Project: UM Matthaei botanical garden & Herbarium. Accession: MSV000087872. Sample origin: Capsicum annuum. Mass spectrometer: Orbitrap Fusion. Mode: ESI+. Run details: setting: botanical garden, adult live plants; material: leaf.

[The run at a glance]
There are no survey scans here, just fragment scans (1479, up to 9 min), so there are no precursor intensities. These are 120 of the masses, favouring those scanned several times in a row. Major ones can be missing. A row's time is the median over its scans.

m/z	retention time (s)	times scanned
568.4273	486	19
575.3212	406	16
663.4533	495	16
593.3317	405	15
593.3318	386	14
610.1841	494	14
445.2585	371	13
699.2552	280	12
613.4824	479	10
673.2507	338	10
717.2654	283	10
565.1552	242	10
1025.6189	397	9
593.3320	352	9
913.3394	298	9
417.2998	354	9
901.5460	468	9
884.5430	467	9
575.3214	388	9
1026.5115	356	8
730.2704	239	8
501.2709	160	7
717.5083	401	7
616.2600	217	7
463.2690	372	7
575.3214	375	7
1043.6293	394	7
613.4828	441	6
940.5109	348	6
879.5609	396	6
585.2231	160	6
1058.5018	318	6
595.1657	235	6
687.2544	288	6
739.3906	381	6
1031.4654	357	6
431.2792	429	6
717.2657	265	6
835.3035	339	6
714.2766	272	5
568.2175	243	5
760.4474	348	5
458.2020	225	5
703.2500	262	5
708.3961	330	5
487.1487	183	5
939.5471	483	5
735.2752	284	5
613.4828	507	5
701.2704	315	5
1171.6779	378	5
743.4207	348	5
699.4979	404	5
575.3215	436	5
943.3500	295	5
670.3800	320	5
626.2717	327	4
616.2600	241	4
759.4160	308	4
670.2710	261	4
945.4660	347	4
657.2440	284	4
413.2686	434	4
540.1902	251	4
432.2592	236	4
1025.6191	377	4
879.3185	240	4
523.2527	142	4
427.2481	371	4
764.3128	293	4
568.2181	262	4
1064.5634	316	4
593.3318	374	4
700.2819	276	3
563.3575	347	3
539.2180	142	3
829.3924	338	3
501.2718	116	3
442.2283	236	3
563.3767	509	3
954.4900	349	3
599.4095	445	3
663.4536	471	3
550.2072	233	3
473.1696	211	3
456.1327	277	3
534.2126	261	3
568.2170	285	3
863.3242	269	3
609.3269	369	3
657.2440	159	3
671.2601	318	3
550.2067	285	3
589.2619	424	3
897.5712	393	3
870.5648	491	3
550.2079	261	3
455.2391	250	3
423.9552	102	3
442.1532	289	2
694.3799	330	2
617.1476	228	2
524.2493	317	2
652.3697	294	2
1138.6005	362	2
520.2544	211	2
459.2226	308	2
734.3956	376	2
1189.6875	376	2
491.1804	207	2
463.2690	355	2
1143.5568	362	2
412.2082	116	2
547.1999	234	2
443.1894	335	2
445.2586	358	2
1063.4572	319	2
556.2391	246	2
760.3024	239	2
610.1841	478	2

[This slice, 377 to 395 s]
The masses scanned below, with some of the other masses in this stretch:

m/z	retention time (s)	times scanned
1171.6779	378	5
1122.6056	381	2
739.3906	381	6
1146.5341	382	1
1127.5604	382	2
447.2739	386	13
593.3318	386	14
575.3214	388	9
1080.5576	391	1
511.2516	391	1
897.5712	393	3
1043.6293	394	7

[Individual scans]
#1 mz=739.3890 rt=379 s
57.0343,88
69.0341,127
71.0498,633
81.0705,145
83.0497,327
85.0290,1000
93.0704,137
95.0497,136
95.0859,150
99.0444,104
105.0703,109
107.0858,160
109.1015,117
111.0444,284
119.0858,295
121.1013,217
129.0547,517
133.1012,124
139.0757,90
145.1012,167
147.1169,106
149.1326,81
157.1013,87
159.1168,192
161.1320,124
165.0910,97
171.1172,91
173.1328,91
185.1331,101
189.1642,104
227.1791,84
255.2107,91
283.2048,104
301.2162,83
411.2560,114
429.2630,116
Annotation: C38H59O14+; most likely C38H58O14 as [M+H]+. No structure assigned.
Peak formulas, by exact mass: m/z 429.2630 C26H37O5+; m/z 301.2162 C20H29O2+; m/z 283.2048 C20H27O+; m/z 255.2107 C19H27+; m/z 227.1791 C17H23+; m/z 189.1642 C14H21+; m/z 185.1331 C14H17+; m/z 173.1328 C13H17+; m/z 171.1172 C13H15+; m/z 165.0910 C10H13O2+; m/z 161.1320 C12H17+; m/z 159.1168 C12H15+; m/z 157.1013 C12H13+; m/z 149.1326 C11H17+; m/z 147.1169 C11H15+; m/z 145.1012 C11H13+; m/z 139.0757 C8H11O2+; m/z 133.1012 C10H13+; m/z 129.0547 C6H9O3+; m/z 121.1013 C9H13+; m/z 119.0858 C9H11+; m/z 111.0444 C6H7O2+; m/z 109.1015 C8H13+; m/z 107.0858 C8H11+; m/z 105.0703 C8H9+; m/z 99.0444 C5H7O2+; m/z 95.0859 C7H11+; m/z 95.0497 C6H7O+; m/z 93.0704 C7H9+; m/z 85.0290 C4H5O2+; m/z 83.0497 C5H7O+; m/z 81.0705 C6H9+; m/z 71.0498 C4H7O+; m/z 69.0341 C4H5O+; m/z 57.0343 C3H5O+

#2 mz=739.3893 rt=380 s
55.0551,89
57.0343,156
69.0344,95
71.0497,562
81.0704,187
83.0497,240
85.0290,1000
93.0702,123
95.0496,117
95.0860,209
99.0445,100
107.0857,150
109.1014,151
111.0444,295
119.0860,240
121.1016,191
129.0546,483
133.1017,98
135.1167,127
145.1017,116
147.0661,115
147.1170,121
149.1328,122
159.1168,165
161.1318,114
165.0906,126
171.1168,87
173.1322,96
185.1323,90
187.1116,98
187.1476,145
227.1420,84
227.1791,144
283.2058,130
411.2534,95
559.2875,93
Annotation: C38H59O14+; most likely C38H58O14 as [M+H]+. No structure assigned. Likely class: Steroids and steroid derivatives.
Peak formulas, by exact mass: m/z 411.2534 C26H35O4+; m/z 283.2058 C20H27O+; m/z 227.1791 C17H23+; m/z 187.1476 C14H19+; m/z 187.1116 C13H15O+; m/z 185.1323 C14H17+; m/z 173.1322 C13H17+; m/z 171.1168 C13H15+; m/z 165.0906 C10H13O2+; m/z 161.1318 C12H17+; m/z 159.1168 C12H15+; m/z 149.1328 C11H17+; m/z 147.1170 C11H15+; m/z 147.0661 C6H11O4+; m/z 145.1017 C11H13+; m/z 135.1167 C10H15+; m/z 133.1017 C10H13+; m/z 129.0546 C6H9O3+; m/z 121.1016 C9H13+; m/z 119.0860 C9H11+; m/z 111.0444 C6H7O2+; m/z 109.1014 C8H13+; m/z 107.0857 C8H11+; m/z 99.0445 C5H7O2+; m/z 95.0860 C7H11+; m/z 95.0496 C6H7O+; m/z 93.0702 C7H9+; m/z 85.0290 C4H5O2+; m/z 83.0497 C5H7O+; m/z 81.0704 C6H9+; m/z 71.0497 C4H7O+; m/z 69.0344 C4H5O+; m/z 57.0343 C3H5O+; m/z 55.0551 C4H7+

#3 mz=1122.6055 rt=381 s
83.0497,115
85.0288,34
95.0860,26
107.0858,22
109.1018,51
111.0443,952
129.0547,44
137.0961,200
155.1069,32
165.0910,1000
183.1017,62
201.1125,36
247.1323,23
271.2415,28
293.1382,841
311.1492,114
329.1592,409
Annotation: C54H92NO23+; most likely C54H88O23 as [M+NH4]+. No structure assigned.
Peak formulas, by exact mass: m/z 329.1592 C16H25O7+; m/z 311.1492 C16H23O6+; m/z 293.1382 C16H21O5+; m/z 183.1017 C10H15O3+; m/z 165.0910 C10H13O2+; m/z 137.0961 C9H13O+; m/z 129.0547 C6H9O3+; m/z 111.0443 C6H7O2+; m/z 109.1018 C8H13+; m/z 83.0497 C5H7O+

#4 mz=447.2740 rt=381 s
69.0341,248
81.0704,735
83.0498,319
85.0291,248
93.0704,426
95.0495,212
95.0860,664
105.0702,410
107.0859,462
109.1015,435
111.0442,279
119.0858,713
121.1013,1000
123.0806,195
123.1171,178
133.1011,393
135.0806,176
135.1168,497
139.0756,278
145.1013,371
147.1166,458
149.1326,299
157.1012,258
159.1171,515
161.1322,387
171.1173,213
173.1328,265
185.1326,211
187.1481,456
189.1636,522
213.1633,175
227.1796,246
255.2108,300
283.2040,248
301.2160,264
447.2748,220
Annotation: The ion is C26H39O6+.
Peak formulas, by exact mass: m/z 447.2748 C26H39O6+ (precursor); m/z 301.2160 C20H29O2+; m/z 255.2108 C19H27+; m/z 227.1796 C17H23+; m/z 213.1633 C16H21+; m/z 189.1636 C14H21+; m/z 187.1481 C14H19+; m/z 185.1326 C14H17+; m/z 173.1328 C13H17+; m/z 171.1173 C13H15+; m/z 161.1322 C12H17+; m/z 159.1171 C12H15+; m/z 157.1012 C12H13+; m/z 149.1326 C11H17+; m/z 147.1166 C11H15+; m/z 145.1013 C11H13+; m/z 139.0756 C8H11O2+; m/z 135.1168 C10H15+; m/z 135.0806 C9H11O+; m/z 133.1011 C10H13+; m/z 123.1171 C9H15+; m/z 123.0806 C8H11O+; m/z 121.1013 C9H13+; m/z 119.0858 C9H11+; m/z 111.0442 C6H7O2+; m/z 109.1015 C8H13+; m/z 107.0859 C8H11+; m/z 105.0702 C8H9+; m/z 95.0860 C7H11+; m/z 95.0495 C6H7O+; m/z 93.0704 C7H9+; m/z 85.0291 C4H5O2+; m/z 83.0498 C5H7O+; m/z 81.0704 C6H9+; m/z 69.0341 C4H5O+

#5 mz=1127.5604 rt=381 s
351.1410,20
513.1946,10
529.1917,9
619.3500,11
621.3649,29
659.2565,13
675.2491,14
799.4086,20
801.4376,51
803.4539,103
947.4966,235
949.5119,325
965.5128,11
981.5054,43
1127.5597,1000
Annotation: Comes out with scan 3, and the two masses fit one molecule, C54H88O23, as [M+NH4]+ there and [M+Na]+ here. That would make the ion C54H88NaO23+.
Peak formulas, by exact mass: m/z 1127.5597 C54H88NaO23+ (precursor); m/z 949.5119 C48H78NaO17+; m/z 947.4966 C48H76NaO17+; m/z 803.4539 C42H68NaO13+; m/z 799.4086 C38H64NaO16+; m/z 621.3649 C34H53O10+; m/z 351.1410 C16H24NaO7+

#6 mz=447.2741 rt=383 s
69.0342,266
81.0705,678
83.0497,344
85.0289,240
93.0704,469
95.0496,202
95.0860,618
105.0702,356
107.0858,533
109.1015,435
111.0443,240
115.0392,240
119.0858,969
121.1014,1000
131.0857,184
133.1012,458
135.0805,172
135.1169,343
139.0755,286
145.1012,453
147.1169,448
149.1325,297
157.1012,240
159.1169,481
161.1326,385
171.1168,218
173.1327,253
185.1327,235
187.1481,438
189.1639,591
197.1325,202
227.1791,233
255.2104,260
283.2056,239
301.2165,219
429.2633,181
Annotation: The ion is C26H39O6+. Likely class: Prenol lipids.
Peak formulas, by exact mass: m/z 429.2633 C26H37O5+; m/z 301.2165 C20H29O2+; m/z 283.2056 C20H27O+; m/z 255.2104 C19H27+; m/z 227.1791 C17H23+; m/z 197.1325 C15H17+; m/z 189.1639 C14H21+; m/z 187.1481 C14H19+; m/z 185.1327 C14H17+; m/z 173.1327 C13H17+; m/z 171.1168 C13H15+; m/z 161.1326 C12H17+; m/z 159.1169 C12H15+; m/z 157.1012 C12H13+; m/z 149.1325 C11H17+; m/z 147.1169 C11H15+; m/z 145.1012 C11H13+; m/z 139.0755 C8H11O2+; m/z 135.1169 C10H15+; m/z 135.0805 C9H11O+; m/z 133.1012 C10H13+; m/z 131.0857 C10H11+; m/z 121.1014 C9H13+; m/z 119.0858 C9H11+; m/z 115.0392 C5H7O3+; m/z 111.0443 C6H7O2+; m/z 109.1015 C8H13+; m/z 107.0858 C8H11+; m/z 105.0702 C8H9+; m/z 95.0860 C7H11+; m/z 95.0496 C6H7O+; m/z 93.0704 C7H9+; m/z 85.0289 C4H5O2+; m/z 83.0497 C5H7O+; m/z 81.0705 C6H9+; m/z 69.0342 C4H5O+

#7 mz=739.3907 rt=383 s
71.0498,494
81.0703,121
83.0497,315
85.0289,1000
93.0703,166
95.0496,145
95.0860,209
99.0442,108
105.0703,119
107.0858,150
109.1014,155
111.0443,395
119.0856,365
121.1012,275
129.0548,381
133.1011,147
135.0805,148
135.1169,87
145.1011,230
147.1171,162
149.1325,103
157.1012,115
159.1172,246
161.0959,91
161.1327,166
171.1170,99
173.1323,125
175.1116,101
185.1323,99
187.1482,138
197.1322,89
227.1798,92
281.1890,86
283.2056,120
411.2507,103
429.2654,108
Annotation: C38H59O14+; most likely C38H58O14 as [M+H]+. No structure assigned. Likely class: Steroids and steroid derivatives.
Peak formulas, by exact mass: m/z 283.2056 C20H27O+; m/z 227.1798 C17H23+; m/z 197.1322 C15H17+; m/z 187.1482 C14H19+; m/z 185.1323 C14H17+; m/z 175.1116 C12H15O+; m/z 173.1323 C13H17+; m/z 171.1170 C13H15+; m/z 161.1327 C12H17+; m/z 161.0959 C11H13O+; m/z 159.1172 C12H15+; m/z 157.1012 C12H13+; m/z 149.1325 C11H17+; m/z 147.1171 C11H15+; m/z 145.1011 C11H13+; m/z 135.1169 C10H15+; m/z 135.0805 C9H11O+; m/z 133.1011 C10H13+; m/z 129.0548 C6H9O3+; m/z 121.1012 C9H13+; m/z 119.0856 C9H11+; m/z 111.0443 C6H7O2+; m/z 109.1014 C8H13+; m/z 107.0858 C8H11+; m/z 105.0703 C8H9+; m/z 99.0442 C5H7O2+; m/z 95.0860 C7H11+; m/z 95.0496 C6H7O+; m/z 93.0703 C7H9+; m/z 85.0289 C4H5O2+; m/z 83.0497 C5H7O+; m/z 81.0703 C6H9+; m/z 71.0498 C4H7O+

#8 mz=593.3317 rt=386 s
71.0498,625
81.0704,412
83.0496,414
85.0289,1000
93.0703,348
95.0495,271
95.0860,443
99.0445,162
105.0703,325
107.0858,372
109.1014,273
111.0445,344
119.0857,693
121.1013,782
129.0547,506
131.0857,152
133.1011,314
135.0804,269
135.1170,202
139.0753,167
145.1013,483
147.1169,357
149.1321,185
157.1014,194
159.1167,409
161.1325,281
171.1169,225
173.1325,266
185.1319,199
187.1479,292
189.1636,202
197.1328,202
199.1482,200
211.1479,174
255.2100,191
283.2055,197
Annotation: Best ion formula, uncertain: C32H49O10+.
Peak formulas, by exact mass: m/z 283.2055 C20H27O+; m/z 255.2100 C19H27+; m/z 211.1479 C16H19+; m/z 199.1482 C15H19+; m/z 197.1328 C15H17+; m/z 189.1636 C14H21+; m/z 187.1479 C14H19+; m/z 185.1319 C14H17+; m/z 173.1325 C13H17+; m/z 171.1169 C13H15+; m/z 161.1325 C12H17+; m/z 159.1167 C12H15+; m/z 157.1014 C12H13+; m/z 149.1321 C11H17+; m/z 147.1169 C11H15+; m/z 145.1013 C11H13+; m/z 139.0753 C8H11O2+; m/z 135.1170 C10H15+; m/z 135.0804 C9H11O+; m/z 133.1011 C10H13+; m/z 131.0857 C10H11+; m/z 129.0547 C6H9O3+; m/z 121.1013 C9H13+; m/z 119.0857 C9H11+; m/z 111.0445 C6H7O2+; m/z 109.1014 C8H13+; m/z 107.0858 C8H11+; m/z 105.0703 C8H9+; m/z 99.0445 C5H7O2+; m/z 95.0860 C7H11+; m/z 95.0495 C6H7O+; m/z 93.0703 C7H9+; m/z 85.0289 C4H5O2+; m/z 83.0496 C5H7O+; m/z 81.0704 C6H9+; m/z 71.0498 C4H7O+

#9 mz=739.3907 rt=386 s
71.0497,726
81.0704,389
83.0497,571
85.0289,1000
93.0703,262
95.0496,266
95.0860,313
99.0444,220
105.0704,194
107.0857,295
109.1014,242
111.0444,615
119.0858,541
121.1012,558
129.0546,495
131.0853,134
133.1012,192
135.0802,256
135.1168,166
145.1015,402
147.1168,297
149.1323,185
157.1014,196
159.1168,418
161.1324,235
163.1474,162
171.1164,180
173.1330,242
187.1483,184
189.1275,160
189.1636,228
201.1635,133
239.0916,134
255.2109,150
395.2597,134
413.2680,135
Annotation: C38H59O14+; most likely C38H58O14 as [M+H]+. No structure assigned. Likely class: Steroids and steroid derivatives.
Peak formulas, by exact mass: m/z 413.2680 C26H37O4+; m/z 255.2109 C19H27+; m/z 239.0916 C12H15O5+; m/z 201.1635 C15H21+; m/z 189.1636 C14H21+; m/z 189.1275 C13H17O+; m/z 187.1483 C14H19+; m/z 173.1330 C13H17+; m/z 171.1164 C13H15+; m/z 163.1474 C12H19+; m/z 161.1324 C12H17+; m/z 159.1168 C12H15+; m/z 157.1014 C12H13+; m/z 149.1323 C11H17+; m/z 147.1168 C11H15+; m/z 145.1015 C11H13+; m/z 135.1168 C10H15+; m/z 135.0802 C9H11O+; m/z 133.1012 C10H13+; m/z 131.0853 C10H11+; m/z 129.0546 C6H9O3+; m/z 121.1012 C9H13+; m/z 119.0858 C9H11+; m/z 111.0444 C6H7O2+; m/z 109.1014 C8H13+; m/z 107.0857 C8H11+; m/z 105.0704 C8H9+; m/z 99.0444 C5H7O2+; m/z 95.0860 C7H11+; m/z 95.0496 C6H7O+; m/z 93.0703 C7H9+; m/z 85.0289 C4H5O2+; m/z 83.0497 C5H7O+; m/z 81.0704 C6H9+; m/z 71.0497 C4H7O+

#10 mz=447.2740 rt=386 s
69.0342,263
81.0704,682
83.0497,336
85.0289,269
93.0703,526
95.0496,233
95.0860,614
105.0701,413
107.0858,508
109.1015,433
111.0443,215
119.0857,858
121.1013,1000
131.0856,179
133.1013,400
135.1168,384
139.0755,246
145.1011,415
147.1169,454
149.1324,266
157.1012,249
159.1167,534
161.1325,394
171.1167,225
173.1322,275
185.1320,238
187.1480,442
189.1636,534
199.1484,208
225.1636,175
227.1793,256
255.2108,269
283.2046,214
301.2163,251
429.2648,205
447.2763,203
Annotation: The ion is C26H39O6+.
Peak formulas, by exact mass: m/z 447.2763 C26H39O6+ (precursor); m/z 429.2648 C26H37O5+; m/z 301.2163 C20H29O2+; m/z 255.2108 C19H27+; m/z 227.1793 C17H23+; m/z 225.1636 C17H21+; m/z 199.1484 C15H19+; m/z 189.1636 C14H21+; m/z 187.1480 C14H19+; m/z 185.1320 C14H17+; m/z 173.1322 C13H17+; m/z 171.1167 C13H15+; m/z 161.1325 C12H17+; m/z 159.1167 C12H15+; m/z 157.1012 C12H13+; m/z 149.1324 C11H17+; m/z 147.1169 C11H15+; m/z 145.1011 C11H13+; m/z 139.0755 C8H11O2+; m/z 135.1168 C10H15+; m/z 133.1013 C10H13+; m/z 131.0856 C10H11+; m/z 121.1013 C9H13+; m/z 119.0857 C9H11+; m/z 111.0443 C6H7O2+; m/z 109.1015 C8H13+; m/z 107.0858 C8H11+; m/z 105.0701 C8H9+; m/z 95.0860 C7H11+; m/z 95.0496 C6H7O+; m/z 93.0703 C7H9+; m/z 85.0289 C4H5O2+; m/z 83.0497 C5H7O+; m/z 81.0704 C6H9+; m/z 69.0342 C4H5O+

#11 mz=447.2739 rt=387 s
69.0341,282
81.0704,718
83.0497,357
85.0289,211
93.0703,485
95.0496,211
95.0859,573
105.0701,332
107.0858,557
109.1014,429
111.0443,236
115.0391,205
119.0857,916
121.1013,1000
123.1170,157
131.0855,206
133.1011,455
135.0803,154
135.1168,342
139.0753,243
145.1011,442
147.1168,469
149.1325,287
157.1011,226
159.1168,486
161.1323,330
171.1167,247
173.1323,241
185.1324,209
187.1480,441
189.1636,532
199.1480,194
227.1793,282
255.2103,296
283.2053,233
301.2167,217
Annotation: The ion is C26H39O6+.
Peak formulas, by exact mass: m/z 301.2167 C20H29O2+; m/z 283.2053 C20H27O+; m/z 255.2103 C19H27+; m/z 227.1793 C17H23+; m/z 199.1480 C15H19+; m/z 189.1636 C14H21+; m/z 187.1480 C14H19+; m/z 185.1324 C14H17+; m/z 173.1323 C13H17+; m/z 171.1167 C13H15+; m/z 161.1323 C12H17+; m/z 159.1168 C12H15+; m/z 157.1011 C12H13+; m/z 149.1325 C11H17+; m/z 147.1168 C11H15+; m/z 145.1011 C11H13+; m/z 139.0753 C8H11O2+; m/z 135.1168 C10H15+; m/z 135.0803 C9H11O+; m/z 133.1011 C10H13+; m/z 131.0855 C10H11+; m/z 123.1170 C9H15+; m/z 121.1013 C9H13+; m/z 119.0857 C9H11+; m/z 115.0391 C5H7O3+; m/z 111.0443 C6H7O2+; m/z 109.1014 C8H13+; m/z 107.0858 C8H11+; m/z 105.0701 C8H9+; m/z 95.0859 C7H11+; m/z 95.0496 C6H7O+; m/z 93.0703 C7H9+; m/z 85.0289 C4H5O2+; m/z 83.0497 C5H7O+; m/z 81.0704 C6H9+; m/z 69.0341 C4H5O+

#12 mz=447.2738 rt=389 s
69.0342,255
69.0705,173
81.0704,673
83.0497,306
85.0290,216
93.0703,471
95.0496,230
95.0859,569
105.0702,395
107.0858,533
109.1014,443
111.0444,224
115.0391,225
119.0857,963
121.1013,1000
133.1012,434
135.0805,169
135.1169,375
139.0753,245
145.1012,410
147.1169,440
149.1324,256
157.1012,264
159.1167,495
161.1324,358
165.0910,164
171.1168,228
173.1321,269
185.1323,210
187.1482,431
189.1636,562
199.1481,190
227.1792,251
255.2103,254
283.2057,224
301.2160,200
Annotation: The ion is C26H39O6+.
Peak formulas, by exact mass: m/z 301.2160 C20H29O2+; m/z 283.2057 C20H27O+; m/z 255.2103 C19H27+; m/z 227.1792 C17H23+; m/z 199.1481 C15H19+; m/z 189.1636 C14H21+; m/z 187.1482 C14H19+; m/z 185.1323 C14H17+; m/z 173.1321 C13H17+; m/z 171.1168 C13H15+; m/z 165.0910 C10H13O2+; m/z 161.1324 C12H17+; m/z 159.1167 C12H15+; m/z 157.1012 C12H13+; m/z 149.1324 C11H17+; m/z 147.1169 C11H15+; m/z 145.1012 C11H13+; m/z 139.0753 C8H11O2+; m/z 135.1169 C10H15+; m/z 135.0805 C9H11O+; m/z 133.1012 C10H13+; m/z 121.1013 C9H13+; m/z 119.0857 C9H11+; m/z 115.0391 C5H7O3+; m/z 111.0444 C6H7O2+; m/z 109.1014 C8H13+; m/z 107.0858 C8H11+; m/z 105.0702 C8H9+; m/z 95.0859 C7H11+; m/z 95.0496 C6H7O+; m/z 93.0703 C7H9+; m/z 85.0290 C4H5O2+; m/z 83.0497 C5H7O+; m/z 81.0704 C6H9+; m/z 69.0705 C5H9+; m/z 69.0342 C4H5O+

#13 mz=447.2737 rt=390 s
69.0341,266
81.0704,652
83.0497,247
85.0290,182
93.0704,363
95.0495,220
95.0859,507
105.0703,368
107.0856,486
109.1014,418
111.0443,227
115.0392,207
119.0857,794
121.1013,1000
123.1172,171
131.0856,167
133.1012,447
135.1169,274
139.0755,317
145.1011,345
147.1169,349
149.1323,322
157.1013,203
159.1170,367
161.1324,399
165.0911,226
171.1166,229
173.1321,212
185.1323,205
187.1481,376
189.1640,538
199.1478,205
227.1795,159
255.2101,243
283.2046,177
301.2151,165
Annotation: The ion is C26H39O6+.
Peak formulas, by exact mass: m/z 255.2101 C19H27+; m/z 227.1795 C17H23+; m/z 199.1478 C15H19+; m/z 189.1640 C14H21+; m/z 187.1481 C14H19+; m/z 185.1323 C14H17+; m/z 173.1321 C13H17+; m/z 171.1166 C13H15+; m/z 165.0911 C10H13O2+; m/z 161.1324 C12H17+; m/z 159.1170 C12H15+; m/z 157.1013 C12H13+; m/z 149.1323 C11H17+; m/z 147.1169 C11H15+; m/z 145.1011 C11H13+; m/z 139.0755 C8H11O2+; m/z 135.1169 C10H15+; m/z 133.1012 C10H13+; m/z 131.0856 C10H11+; m/z 123.1172 C9H15+; m/z 121.1013 C9H13+; m/z 119.0857 C9H11+; m/z 115.0392 C5H7O3+; m/z 111.0443 C6H7O2+; m/z 109.1014 C8H13+; m/z 107.0856 C8H11+; m/z 105.0703 C8H9+; m/z 95.0859 C7H11+; m/z 95.0495 C6H7O+; m/z 93.0704 C7H9+; m/z 85.0290 C4H5O2+; m/z 83.0497 C5H7O+; m/z 81.0704 C6H9+; m/z 69.0341 C4H5O+

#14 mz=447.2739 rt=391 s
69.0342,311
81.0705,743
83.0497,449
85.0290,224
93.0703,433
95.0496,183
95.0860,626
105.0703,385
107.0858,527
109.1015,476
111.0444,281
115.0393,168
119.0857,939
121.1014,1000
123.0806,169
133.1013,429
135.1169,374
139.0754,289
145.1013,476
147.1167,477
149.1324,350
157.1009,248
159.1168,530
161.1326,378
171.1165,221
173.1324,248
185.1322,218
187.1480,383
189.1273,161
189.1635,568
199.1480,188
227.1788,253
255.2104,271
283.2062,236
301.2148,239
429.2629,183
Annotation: The ion is C26H39O6+.
Peak formulas, by exact mass: m/z 429.2629 C26H37O5+; m/z 283.2062 C20H27O+; m/z 255.2104 C19H27+; m/z 227.1788 C17H23+; m/z 199.1480 C15H19+; m/z 189.1635 C14H21+; m/z 189.1273 C13H17O+; m/z 187.1480 C14H19+; m/z 185.1322 C14H17+; m/z 173.1324 C13H17+; m/z 171.1165 C13H15+; m/z 161.1326 C12H17+; m/z 159.1168 C12H15+; m/z 157.1009 C12H13+; m/z 149.1324 C11H17+; m/z 147.1167 C11H15+; m/z 145.1013 C11H13+; m/z 139.0754 C8H11O2+; m/z 135.1169 C10H15+; m/z 133.1013 C10H13+; m/z 123.0806 C8H11O+; m/z 121.1014 C9H13+; m/z 119.0857 C9H11+; m/z 115.0393 C5H7O3+; m/z 111.0444 C6H7O2+; m/z 109.1015 C8H13+; m/z 107.0858 C8H11+; m/z 105.0703 C8H9+; m/z 95.0860 C7H11+; m/z 95.0496 C6H7O+; m/z 93.0703 C7H9+; m/z 85.0290 C4H5O2+; m/z 83.0497 C5H7O+; m/z 81.0705 C6H9+; m/z 69.0342 C4H5O+

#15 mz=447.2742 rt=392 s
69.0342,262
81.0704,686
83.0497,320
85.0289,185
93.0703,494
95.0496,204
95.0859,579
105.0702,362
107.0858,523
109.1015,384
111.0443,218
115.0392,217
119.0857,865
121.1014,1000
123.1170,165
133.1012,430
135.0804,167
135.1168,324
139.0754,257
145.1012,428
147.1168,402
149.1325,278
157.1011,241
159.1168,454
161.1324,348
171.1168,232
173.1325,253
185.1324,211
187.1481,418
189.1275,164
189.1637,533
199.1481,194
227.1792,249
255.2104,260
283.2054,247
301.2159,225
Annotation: The ion is C26H39O6+.
Peak formulas, by exact mass: m/z 301.2159 C20H29O2+; m/z 283.2054 C20H27O+; m/z 255.2104 C19H27+; m/z 227.1792 C17H23+; m/z 199.1481 C15H19+; m/z 189.1637 C14H21+; m/z 189.1275 C13H17O+; m/z 187.1481 C14H19+; m/z 185.1324 C14H17+; m/z 173.1325 C13H17+; m/z 171.1168 C13H15+; m/z 161.1324 C12H17+; m/z 159.1168 C12H15+; m/z 157.1011 C12H13+; m/z 149.1325 C11H17+; m/z 147.1168 C11H15+; m/z 145.1012 C11H13+; m/z 139.0754 C8H11O2+; m/z 135.1168 C10H15+; m/z 135.0804 C9H11O+; m/z 133.1012 C10H13+; m/z 123.1170 C9H15+; m/z 121.1014 C9H13+; m/z 119.0857 C9H11+; m/z 115.0392 C5H7O3+; m/z 111.0443 C6H7O2+; m/z 109.1015 C8H13+; m/z 107.0858 C8H11+; m/z 105.0702 C8H9+; m/z 95.0859 C7H11+; m/z 95.0496 C6H7O+; m/z 93.0703 C7H9+; m/z 85.0289 C4H5O2+; m/z 83.0497 C5H7O+; m/z 81.0704 C6H9+; m/z 69.0342 C4H5O+

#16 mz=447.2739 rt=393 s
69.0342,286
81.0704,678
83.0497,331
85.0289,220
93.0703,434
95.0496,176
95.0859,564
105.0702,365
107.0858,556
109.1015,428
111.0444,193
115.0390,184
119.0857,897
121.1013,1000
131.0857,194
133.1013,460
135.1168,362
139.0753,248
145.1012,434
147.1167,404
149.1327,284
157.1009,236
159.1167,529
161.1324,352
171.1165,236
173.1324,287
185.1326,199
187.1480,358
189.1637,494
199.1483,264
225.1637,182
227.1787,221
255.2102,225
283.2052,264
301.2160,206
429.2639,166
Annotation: The ion is C26H39O6+. Likely class: Prenol lipids.
Peak formulas, by exact mass: m/z 429.2639 C26H37O5+; m/z 301.2160 C20H29O2+; m/z 283.2052 C20H27O+; m/z 255.2102 C19H27+; m/z 227.1787 C17H23+; m/z 225.1637 C17H21+; m/z 199.1483 C15H19+; m/z 189.1637 C14H21+; m/z 187.1480 C14H19+; m/z 185.1326 C14H17+; m/z 173.1324 C13H17+; m/z 171.1165 C13H15+; m/z 161.1324 C12H17+; m/z 159.1167 C12H15+; m/z 157.1009 C12H13+; m/z 149.1327 C11H17+; m/z 147.1167 C11H15+; m/z 145.1012 C11H13+; m/z 139.0753 C8H11O2+; m/z 135.1168 C10H15+; m/z 133.1013 C10H13+; m/z 131.0857 C10H11+; m/z 121.1013 C9H13+; m/z 119.0857 C9H11+; m/z 115.0390 C5H7O3+; m/z 111.0444 C6H7O2+; m/z 109.1015 C8H13+; m/z 107.0858 C8H11+; m/z 105.0702 C8H9+; m/z 95.0859 C7H11+; m/z 95.0496 C6H7O+; m/z 93.0703 C7H9+; m/z 85.0289 C4H5O2+; m/z 83.0497 C5H7O+; m/z 81.0704 C6H9+; m/z 69.0342 C4H5O+

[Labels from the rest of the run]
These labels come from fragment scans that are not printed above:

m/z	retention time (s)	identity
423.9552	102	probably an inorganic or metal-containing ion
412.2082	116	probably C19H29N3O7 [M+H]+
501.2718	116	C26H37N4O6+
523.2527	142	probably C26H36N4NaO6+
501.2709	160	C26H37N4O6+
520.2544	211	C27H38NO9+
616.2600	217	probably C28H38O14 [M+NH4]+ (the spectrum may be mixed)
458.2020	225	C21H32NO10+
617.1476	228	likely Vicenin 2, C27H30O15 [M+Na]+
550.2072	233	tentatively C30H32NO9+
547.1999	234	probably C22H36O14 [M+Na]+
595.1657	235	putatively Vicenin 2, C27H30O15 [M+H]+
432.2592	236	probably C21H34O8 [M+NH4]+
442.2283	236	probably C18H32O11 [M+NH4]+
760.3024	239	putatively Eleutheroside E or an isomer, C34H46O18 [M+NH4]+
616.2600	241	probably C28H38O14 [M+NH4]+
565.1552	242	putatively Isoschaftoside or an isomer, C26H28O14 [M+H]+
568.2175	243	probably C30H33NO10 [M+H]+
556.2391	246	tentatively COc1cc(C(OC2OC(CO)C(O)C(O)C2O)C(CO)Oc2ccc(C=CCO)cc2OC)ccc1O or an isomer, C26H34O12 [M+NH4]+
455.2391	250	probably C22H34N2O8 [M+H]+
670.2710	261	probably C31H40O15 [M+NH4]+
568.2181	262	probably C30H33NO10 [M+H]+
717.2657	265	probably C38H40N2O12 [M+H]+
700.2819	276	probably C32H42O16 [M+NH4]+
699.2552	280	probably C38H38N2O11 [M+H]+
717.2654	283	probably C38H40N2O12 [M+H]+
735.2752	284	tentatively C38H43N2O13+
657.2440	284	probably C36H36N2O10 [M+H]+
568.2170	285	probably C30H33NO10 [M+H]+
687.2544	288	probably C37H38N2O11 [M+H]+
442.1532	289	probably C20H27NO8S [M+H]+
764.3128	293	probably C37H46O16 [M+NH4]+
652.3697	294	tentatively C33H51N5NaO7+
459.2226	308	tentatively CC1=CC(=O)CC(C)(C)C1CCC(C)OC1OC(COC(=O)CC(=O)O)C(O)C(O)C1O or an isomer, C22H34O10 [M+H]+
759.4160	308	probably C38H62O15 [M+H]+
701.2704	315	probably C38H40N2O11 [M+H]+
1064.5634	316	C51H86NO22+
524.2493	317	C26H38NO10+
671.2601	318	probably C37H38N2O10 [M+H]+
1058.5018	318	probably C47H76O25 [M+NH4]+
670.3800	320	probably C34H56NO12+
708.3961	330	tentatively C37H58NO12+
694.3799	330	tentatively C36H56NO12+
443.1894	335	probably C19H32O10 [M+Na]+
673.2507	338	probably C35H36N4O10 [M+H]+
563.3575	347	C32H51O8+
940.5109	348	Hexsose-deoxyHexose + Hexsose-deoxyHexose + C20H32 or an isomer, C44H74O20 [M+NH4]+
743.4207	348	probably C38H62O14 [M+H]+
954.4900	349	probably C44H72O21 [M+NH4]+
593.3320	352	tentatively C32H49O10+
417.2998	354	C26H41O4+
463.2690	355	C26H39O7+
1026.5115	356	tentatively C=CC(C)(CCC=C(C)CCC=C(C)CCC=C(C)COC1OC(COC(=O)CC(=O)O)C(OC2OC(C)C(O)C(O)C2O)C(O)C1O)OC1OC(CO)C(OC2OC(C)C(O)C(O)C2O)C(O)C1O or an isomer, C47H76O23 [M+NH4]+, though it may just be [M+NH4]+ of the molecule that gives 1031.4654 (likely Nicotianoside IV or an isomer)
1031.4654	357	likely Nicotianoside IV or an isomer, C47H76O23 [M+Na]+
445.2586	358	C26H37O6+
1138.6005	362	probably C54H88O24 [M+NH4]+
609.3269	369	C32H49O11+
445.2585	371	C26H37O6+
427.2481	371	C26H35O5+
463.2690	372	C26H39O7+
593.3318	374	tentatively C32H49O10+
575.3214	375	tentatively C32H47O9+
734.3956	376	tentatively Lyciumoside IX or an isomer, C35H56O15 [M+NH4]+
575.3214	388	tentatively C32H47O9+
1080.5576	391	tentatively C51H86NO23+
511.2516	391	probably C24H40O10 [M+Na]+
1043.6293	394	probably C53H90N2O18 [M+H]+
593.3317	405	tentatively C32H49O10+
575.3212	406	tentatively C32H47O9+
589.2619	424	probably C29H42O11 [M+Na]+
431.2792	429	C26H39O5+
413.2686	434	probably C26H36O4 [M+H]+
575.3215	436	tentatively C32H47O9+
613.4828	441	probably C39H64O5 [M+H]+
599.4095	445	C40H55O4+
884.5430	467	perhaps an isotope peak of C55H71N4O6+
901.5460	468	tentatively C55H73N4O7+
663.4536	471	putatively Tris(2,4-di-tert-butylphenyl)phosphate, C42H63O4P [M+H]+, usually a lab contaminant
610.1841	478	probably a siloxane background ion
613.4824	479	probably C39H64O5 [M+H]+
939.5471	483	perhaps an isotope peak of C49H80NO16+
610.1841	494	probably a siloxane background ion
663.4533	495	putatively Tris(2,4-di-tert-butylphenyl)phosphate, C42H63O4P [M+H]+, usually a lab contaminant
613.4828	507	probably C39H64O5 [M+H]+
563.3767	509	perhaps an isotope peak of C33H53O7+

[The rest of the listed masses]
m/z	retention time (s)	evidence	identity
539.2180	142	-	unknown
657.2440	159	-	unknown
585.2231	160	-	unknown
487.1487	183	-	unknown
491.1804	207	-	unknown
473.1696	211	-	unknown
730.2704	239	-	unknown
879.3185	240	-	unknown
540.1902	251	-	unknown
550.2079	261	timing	probably [M+H-H2O]+ of the molecule that gives 568.2181 (C30H33NO10)
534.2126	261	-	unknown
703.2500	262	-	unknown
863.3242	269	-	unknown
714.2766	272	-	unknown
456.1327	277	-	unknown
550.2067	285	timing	probably [M+H-H2O]+ of the molecule that gives 568.2170 (C30H33NO10)
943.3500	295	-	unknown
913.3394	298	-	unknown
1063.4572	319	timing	probably [M+Na]+ of the molecule that gives 1058.5018 (C47H76O25)
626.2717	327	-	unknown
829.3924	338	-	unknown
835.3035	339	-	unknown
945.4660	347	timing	probably [M+Na]+ of the molecule that gives 940.5109 (C44H74O20)
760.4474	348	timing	probably [M+NH4]+ of the molecule that gives 743.4207 (C38H62O14)
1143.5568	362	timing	probably [M+Na]+ of the molecule that gives 1138.6005 (C54H88O24)
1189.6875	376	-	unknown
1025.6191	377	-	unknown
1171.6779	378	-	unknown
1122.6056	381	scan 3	probably C54H88O23 [M+NH4]+
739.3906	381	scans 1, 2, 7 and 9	probably C38H58O14 [M+H]+
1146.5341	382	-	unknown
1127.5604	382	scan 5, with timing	probably [M+Na]+ of the molecule that gives 1122.6056 (C54H88O23)
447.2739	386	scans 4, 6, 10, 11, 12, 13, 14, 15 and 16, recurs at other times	C26H39O6+ (perhaps background, or a peak's tail)
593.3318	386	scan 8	tentatively C32H49O10+
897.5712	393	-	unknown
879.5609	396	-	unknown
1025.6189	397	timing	probably [M+H-H2O]+ of the molecule that gives 1043.6293 (C53H90N2O18)
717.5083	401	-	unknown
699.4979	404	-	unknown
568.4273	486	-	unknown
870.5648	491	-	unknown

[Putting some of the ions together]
- At 262 s, 2 masses probably come from one molecule, C30H33NO10: 568.2181 [M+H]+ and 550.2079 [M+H-H2O]+.
- At 285 s, 2 masses probably come from one molecule, C30H33NO10: 568.2170 [M+H]+ and 550.2067 [M+H-H2O]+.
- At 318 s, 2 masses probably come from one molecule, C47H76O25: 1058.5018 [M+NH4]+ and 1063.4572 [M+Na]+.
- At 348 s, 2 masses probably come from one molecule, Hexsose-deoxyHexose + Hexsose-deoxyHexose + C20H32 or an isomer (C44H74O20): 940.5109 [M+NH4]+ and 945.4660 [M+Na]+.
- At 348 s, 2 masses probably come from one molecule, C38H62O14: 743.4207 [M+H]+ and 760.4474 [M+NH4]+.
- At 362 s, 2 masses probably come from one molecule, C54H88O24: 1138.6005 [M+NH4]+ and 1143.5568 [M+Na]+.
- At 381 s, 2 masses probably come from one molecule, C54H88O23: 1122.6056 [M+NH4]+ and 1127.5604 [M+Na]+.
- At 394 s, 2 masses probably come from one molecule, C53H90N2O18: 1043.6293 [M+H]+ and 1025.6189 [M+H-H2O]+.